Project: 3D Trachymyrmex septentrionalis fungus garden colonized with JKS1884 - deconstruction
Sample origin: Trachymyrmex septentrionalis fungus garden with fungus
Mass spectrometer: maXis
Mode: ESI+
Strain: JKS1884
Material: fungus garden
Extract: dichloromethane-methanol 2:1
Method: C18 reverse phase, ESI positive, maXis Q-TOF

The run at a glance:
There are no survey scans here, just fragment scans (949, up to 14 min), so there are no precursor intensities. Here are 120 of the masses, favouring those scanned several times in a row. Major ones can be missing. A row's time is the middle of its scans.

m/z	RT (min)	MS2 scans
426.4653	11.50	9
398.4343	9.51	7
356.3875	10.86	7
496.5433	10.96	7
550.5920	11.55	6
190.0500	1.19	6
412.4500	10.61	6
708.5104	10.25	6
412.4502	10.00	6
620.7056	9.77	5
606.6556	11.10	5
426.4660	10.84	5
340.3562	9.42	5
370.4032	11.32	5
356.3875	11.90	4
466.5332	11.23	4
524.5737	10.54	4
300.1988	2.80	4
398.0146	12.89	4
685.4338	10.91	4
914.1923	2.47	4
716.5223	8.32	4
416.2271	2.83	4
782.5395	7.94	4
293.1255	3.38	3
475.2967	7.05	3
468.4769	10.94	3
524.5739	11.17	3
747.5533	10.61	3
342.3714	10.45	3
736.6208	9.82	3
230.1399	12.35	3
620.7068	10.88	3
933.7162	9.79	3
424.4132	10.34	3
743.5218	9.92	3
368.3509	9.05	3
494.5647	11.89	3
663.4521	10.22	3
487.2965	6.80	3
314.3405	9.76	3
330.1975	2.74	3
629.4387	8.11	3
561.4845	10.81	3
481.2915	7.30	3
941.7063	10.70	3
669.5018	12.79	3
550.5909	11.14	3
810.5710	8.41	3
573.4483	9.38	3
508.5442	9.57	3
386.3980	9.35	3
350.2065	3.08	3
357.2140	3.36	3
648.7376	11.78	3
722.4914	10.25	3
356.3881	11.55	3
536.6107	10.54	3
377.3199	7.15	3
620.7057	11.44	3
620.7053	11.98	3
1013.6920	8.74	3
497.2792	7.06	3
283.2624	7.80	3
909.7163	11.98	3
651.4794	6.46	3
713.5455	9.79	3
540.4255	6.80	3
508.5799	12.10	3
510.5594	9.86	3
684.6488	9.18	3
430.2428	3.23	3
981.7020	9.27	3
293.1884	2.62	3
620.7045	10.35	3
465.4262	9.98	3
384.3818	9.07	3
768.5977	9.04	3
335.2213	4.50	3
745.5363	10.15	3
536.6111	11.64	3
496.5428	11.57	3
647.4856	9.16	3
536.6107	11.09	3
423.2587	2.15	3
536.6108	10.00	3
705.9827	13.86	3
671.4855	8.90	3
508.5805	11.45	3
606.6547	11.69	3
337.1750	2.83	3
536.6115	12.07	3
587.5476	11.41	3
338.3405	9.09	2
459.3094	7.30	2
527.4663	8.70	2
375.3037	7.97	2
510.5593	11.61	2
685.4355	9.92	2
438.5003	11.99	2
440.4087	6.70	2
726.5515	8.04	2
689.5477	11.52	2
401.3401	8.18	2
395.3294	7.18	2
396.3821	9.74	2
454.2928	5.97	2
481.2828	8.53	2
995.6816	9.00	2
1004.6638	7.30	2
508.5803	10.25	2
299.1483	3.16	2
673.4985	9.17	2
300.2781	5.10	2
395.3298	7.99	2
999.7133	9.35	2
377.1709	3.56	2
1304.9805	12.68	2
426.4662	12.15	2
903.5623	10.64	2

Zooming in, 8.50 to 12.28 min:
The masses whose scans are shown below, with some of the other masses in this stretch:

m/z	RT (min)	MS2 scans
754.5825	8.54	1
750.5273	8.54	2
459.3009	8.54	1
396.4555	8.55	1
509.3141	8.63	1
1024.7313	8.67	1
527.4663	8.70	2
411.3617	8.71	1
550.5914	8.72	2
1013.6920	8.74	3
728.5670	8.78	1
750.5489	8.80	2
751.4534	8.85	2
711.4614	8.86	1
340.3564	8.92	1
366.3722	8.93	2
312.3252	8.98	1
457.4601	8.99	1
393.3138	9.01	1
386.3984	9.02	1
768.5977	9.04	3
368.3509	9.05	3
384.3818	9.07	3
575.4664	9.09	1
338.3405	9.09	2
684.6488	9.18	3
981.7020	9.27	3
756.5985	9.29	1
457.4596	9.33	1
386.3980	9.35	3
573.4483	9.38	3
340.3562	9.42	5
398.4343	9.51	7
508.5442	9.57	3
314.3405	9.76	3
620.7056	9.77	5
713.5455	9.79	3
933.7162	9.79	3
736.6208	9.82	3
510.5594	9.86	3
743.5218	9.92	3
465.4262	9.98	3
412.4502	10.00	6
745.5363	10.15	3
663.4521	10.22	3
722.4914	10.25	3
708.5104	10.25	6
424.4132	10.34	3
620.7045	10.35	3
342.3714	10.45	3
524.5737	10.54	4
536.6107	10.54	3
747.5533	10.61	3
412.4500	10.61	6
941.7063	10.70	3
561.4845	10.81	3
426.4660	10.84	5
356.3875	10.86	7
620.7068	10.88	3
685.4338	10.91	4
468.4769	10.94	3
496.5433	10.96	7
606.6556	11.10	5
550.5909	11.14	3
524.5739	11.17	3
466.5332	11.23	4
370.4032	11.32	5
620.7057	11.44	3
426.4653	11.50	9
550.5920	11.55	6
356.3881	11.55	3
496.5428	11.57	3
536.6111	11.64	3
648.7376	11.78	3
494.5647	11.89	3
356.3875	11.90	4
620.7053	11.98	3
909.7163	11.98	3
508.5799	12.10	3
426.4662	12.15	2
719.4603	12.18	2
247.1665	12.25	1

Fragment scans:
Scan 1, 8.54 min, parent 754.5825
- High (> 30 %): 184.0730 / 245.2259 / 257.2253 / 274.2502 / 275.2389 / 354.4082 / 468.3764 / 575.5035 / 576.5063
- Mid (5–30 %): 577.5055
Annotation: No annotation.

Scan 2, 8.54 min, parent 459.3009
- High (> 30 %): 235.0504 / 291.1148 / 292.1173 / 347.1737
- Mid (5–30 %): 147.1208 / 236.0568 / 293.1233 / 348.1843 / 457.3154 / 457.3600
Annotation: Unknown.

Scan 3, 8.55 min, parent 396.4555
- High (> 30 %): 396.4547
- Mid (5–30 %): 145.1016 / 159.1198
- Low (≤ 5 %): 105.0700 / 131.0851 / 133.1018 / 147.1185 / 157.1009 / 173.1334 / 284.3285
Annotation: Low-mass fragments fit 173.1334 C13H17+, 157.1009 C12H13+, 145.1016 C11H13+, 133.1018 C10H13+, 131.0851 C10H11+, 105.0700 C8H9+.

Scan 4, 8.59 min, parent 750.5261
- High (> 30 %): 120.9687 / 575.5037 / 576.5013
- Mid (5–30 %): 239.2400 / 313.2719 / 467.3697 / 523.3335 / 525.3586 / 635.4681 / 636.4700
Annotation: Best ion formula, uncertain: C39H77NO10P+. (p = 0.81). Likely class: Glycerophospholipids.
Fragment ions: 120.9687 = C2H2O4P+ | 575.5037 = C37H67O4+ | 576.5013 = C36H66NO4+

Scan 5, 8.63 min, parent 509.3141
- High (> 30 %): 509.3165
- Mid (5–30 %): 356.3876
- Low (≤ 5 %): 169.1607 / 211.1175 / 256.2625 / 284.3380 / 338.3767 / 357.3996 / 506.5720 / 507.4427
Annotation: Best ion formula, uncertain: C30H47NaO3P+. This ion alone may not settle the call.

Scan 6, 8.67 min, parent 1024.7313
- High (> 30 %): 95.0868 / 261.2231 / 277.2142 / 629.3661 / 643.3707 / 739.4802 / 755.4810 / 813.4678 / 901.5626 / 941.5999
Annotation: Not annotated.

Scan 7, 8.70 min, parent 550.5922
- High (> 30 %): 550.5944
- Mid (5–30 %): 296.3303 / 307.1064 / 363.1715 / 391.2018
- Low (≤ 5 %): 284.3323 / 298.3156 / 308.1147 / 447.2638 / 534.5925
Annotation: Best ion formula, uncertain: C37H76NO+. This scan alone may not settle the call.

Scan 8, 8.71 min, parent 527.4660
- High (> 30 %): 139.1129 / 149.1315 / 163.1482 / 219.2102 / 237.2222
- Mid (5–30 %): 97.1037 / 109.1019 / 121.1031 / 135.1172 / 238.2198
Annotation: Low-mass fragments fit 163.1482 C12H19+, 135.1172 C10H15+, 109.1019 C8H13+.

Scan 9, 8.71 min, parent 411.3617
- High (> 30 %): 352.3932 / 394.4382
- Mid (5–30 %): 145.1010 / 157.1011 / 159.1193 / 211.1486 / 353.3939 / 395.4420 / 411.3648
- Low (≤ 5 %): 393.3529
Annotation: Best ion formula, uncertain: C29H47O+. This ion alone may not settle the call. Much of the strong signal is not assigned to this ion.

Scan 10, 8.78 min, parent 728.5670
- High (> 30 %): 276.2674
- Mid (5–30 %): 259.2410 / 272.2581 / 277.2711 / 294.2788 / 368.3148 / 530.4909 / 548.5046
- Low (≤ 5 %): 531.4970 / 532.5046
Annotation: Composition C41H78NO9+; not identified further. This scan alone may not settle the call.

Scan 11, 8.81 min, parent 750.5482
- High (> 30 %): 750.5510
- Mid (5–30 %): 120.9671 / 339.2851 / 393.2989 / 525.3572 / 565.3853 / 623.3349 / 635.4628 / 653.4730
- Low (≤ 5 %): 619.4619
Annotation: Composition C41H77NNaO9+; not identified further. This scan alone may not settle the call.

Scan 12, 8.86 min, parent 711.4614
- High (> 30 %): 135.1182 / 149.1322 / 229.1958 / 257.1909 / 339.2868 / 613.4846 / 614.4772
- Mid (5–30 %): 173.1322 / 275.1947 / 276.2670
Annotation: Precursor loses H3PO4 to 613.4846. Low-mass fragments fit 173.1322 C13H17+, 149.1322 C11H17+.

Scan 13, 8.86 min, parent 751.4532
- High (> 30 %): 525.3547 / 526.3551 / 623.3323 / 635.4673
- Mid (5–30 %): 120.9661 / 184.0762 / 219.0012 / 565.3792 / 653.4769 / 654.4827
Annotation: Precursor loses H3PO4 to 653.4769.

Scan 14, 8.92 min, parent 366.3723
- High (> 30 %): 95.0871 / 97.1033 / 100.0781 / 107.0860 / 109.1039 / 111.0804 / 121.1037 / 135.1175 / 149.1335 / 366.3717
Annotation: Best ion formula, uncertain: C24H48NO+. This scan alone may not settle the call. Much of the strong signal is not assigned to this ion.

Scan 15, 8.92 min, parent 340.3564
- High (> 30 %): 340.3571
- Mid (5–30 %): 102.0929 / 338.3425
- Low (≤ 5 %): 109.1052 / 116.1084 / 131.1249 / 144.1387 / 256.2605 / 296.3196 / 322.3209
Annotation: Likely formula C22H45NO ([M+H]+, ion C22H46NO+).

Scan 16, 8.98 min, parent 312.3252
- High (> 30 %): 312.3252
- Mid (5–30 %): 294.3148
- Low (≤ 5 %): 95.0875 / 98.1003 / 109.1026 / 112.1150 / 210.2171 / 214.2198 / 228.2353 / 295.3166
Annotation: Likely formula C20H41NO ([M+H]+, ion C20H42NO+). (p = 0.88).
Fragment ions: 294.3148 = C20H40N+ (loss of H2O) | 312.3252 = precursor

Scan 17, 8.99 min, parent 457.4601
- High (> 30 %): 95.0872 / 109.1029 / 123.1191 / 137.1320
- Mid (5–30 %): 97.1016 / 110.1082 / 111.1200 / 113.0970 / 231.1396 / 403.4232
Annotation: Likely formula C29H60O3 ([M+H]+, ion C29H61O3+). Much of the strong signal is not assigned to this ion.

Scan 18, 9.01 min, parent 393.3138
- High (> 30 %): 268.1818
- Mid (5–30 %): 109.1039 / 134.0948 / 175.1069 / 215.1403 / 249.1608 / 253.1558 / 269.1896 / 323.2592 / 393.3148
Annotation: Best ion formula, uncertain: C28H41O+. This scan alone may not settle the call. (p = 0.77).
Structure candidates, most likely first: 1alpha,25-dihydroxyvitamin D2, C=C1C(=CC=C2CCCC3(C)C2CCC3C(C)C=CC(C)C(C)(C)O)CC(O)CC1O as [M+H-2H2O]+, p=0.16 | ergosta-7,9(11),22-trien-3beta,5beta,6beta-triol, CC(C)C(C)C=CC(C)C1CCC2C3=CC(O)C4(O)CC(O)CCC4(C)C3=CCC21C as [M+H-2H2O]+, p=0.05 | C=C(C=CC(C)C1CCC2C3=CC=C4CCCCC4(C)C3CCC21C)C(C)C=O as [M+H]+, p=0.04 | other, p=0.75
Fragment ions: 268.1818 = C19H24O+• | 269.1896 = C19H25O+ | 393.3148 = precursor

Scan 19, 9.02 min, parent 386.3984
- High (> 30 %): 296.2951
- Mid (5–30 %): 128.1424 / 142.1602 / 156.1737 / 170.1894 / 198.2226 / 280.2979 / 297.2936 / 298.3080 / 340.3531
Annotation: Best ion formula, uncertain: C24H52NO2+. This scan alone may not settle the call. Much of the strong signal is not assigned to this ion.

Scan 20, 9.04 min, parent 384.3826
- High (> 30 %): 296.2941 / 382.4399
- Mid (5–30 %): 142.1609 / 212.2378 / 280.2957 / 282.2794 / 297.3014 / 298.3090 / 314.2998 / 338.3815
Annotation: Composition C24H50NO2+; not identified further. This scan alone may not settle the call.

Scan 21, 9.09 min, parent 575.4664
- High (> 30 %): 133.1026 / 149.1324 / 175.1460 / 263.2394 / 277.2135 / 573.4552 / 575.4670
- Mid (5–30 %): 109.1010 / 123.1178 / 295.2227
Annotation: Best ion formula, uncertain: C36H63O5+.

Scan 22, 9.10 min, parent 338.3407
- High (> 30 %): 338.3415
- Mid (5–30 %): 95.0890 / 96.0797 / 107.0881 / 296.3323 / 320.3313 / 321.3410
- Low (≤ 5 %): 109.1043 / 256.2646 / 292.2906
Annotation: Best ion formula, uncertain: C22H44NO+.

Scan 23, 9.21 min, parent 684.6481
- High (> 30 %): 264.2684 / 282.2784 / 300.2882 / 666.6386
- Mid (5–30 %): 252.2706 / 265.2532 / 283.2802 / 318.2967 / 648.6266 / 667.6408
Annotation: Composition C42H86NO5+; not identified further. This scan alone may not settle the call.

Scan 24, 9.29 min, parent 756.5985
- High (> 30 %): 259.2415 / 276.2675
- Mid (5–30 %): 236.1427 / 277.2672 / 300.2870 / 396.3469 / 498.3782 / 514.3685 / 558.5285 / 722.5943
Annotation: Best ion formula, uncertain: C43H82NO9+.

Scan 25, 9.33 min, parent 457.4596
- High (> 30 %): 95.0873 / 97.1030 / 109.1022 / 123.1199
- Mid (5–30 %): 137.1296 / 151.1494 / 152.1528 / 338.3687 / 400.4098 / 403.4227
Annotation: Likely formula C29H60O3 ([M+H]+, ion C29H61O3+). Much of the strong signal is not assigned to this ion.

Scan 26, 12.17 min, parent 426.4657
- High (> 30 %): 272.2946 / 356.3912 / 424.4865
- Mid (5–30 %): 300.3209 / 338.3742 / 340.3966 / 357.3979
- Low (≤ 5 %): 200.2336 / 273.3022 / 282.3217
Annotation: Best ion formula, uncertain: C28H60NO+. This scan alone may not settle the call. Much of the strong signal is not assigned to this ion.

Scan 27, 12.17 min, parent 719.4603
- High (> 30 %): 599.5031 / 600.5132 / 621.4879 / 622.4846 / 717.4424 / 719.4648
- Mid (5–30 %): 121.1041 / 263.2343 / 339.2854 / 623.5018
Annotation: Probably PA 36:4, C39H69O8P, as [M+Na]+.

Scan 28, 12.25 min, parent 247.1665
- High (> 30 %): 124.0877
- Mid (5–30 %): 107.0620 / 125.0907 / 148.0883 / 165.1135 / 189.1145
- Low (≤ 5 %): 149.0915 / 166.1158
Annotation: Best ion formula, uncertain: C12H19N6+. (p = 0.74).
Fragment ions: 124.0877 = C6H10N3+ | 165.1135 = C8H13N4+ (loss of C4H6N2) | 189.1145 = C10H13N4+ (loss of C2H6N2)

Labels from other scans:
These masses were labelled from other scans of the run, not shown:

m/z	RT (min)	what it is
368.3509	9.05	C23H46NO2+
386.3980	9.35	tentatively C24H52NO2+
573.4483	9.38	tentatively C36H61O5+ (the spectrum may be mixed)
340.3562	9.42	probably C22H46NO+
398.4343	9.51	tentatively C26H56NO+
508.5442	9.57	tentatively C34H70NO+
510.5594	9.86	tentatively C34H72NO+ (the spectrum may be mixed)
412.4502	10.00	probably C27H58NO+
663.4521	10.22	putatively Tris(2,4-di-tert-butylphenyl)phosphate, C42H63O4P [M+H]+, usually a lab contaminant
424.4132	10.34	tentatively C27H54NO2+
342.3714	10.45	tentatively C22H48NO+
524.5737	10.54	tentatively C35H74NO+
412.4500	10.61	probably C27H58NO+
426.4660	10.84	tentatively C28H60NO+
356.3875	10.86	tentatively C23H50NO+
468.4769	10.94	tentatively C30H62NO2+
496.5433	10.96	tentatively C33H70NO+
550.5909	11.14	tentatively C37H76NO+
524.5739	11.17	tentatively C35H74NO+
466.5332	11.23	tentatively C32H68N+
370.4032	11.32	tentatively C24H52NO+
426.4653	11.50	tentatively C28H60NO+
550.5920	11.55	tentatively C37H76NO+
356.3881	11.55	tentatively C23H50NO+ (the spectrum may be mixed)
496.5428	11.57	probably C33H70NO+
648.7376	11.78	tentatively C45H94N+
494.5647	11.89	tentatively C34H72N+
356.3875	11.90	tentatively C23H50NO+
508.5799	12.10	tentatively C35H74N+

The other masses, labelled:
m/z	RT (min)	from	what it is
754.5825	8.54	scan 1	unassigned
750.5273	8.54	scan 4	tentatively C39H77NO10P+
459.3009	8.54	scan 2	unassigned
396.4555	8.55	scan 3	unassigned
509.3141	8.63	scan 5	tentatively C30H47NaO3P+
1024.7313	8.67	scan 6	unassigned
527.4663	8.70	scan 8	unassigned
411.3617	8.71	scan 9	tentatively C29H47O+ (the spectrum may be mixed)
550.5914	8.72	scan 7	tentatively C37H76NO+
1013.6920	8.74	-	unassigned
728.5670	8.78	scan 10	probably C41H78NO9+
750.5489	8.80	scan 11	probably C41H77NNaO9+
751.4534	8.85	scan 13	unassigned
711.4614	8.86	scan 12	unassigned
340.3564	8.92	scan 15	probably C22H45NO [M+H]+
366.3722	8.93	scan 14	tentatively C24H48NO+ (the spectrum may be mixed)
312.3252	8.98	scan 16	probably C20H41NO [M+H]+
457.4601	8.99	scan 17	probably C29H60O3 [M+H]+ (the spectrum may be mixed)
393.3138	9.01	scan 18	tentatively C28H41O+
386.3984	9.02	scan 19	tentatively C24H52NO2+ (the spectrum may be mixed)
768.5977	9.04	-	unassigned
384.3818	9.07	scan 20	probably C24H50NO2+
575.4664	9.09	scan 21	tentatively C36H63O5+
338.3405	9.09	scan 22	tentatively C22H44NO+
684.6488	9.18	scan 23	probably C42H86NO5+
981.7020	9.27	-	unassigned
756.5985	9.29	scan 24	tentatively C43H82NO9+
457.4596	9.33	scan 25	probably C29H60O3 [M+H]+ (the spectrum may be mixed)
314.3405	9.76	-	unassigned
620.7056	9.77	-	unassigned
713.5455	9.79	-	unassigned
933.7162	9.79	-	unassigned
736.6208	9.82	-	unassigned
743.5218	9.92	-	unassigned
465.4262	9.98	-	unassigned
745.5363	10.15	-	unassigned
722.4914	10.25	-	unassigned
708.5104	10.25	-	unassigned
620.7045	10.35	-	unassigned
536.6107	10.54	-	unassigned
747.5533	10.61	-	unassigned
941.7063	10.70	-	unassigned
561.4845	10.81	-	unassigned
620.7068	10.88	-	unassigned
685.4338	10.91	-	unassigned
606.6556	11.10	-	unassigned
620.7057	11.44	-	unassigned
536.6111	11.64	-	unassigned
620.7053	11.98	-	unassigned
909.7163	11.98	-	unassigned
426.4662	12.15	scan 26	tentatively C28H60NO+ (the spectrum may be mixed)
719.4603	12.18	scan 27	likely PA 36:4, C39H69O8P [M+Na]+
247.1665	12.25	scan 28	tentatively C12H19N6+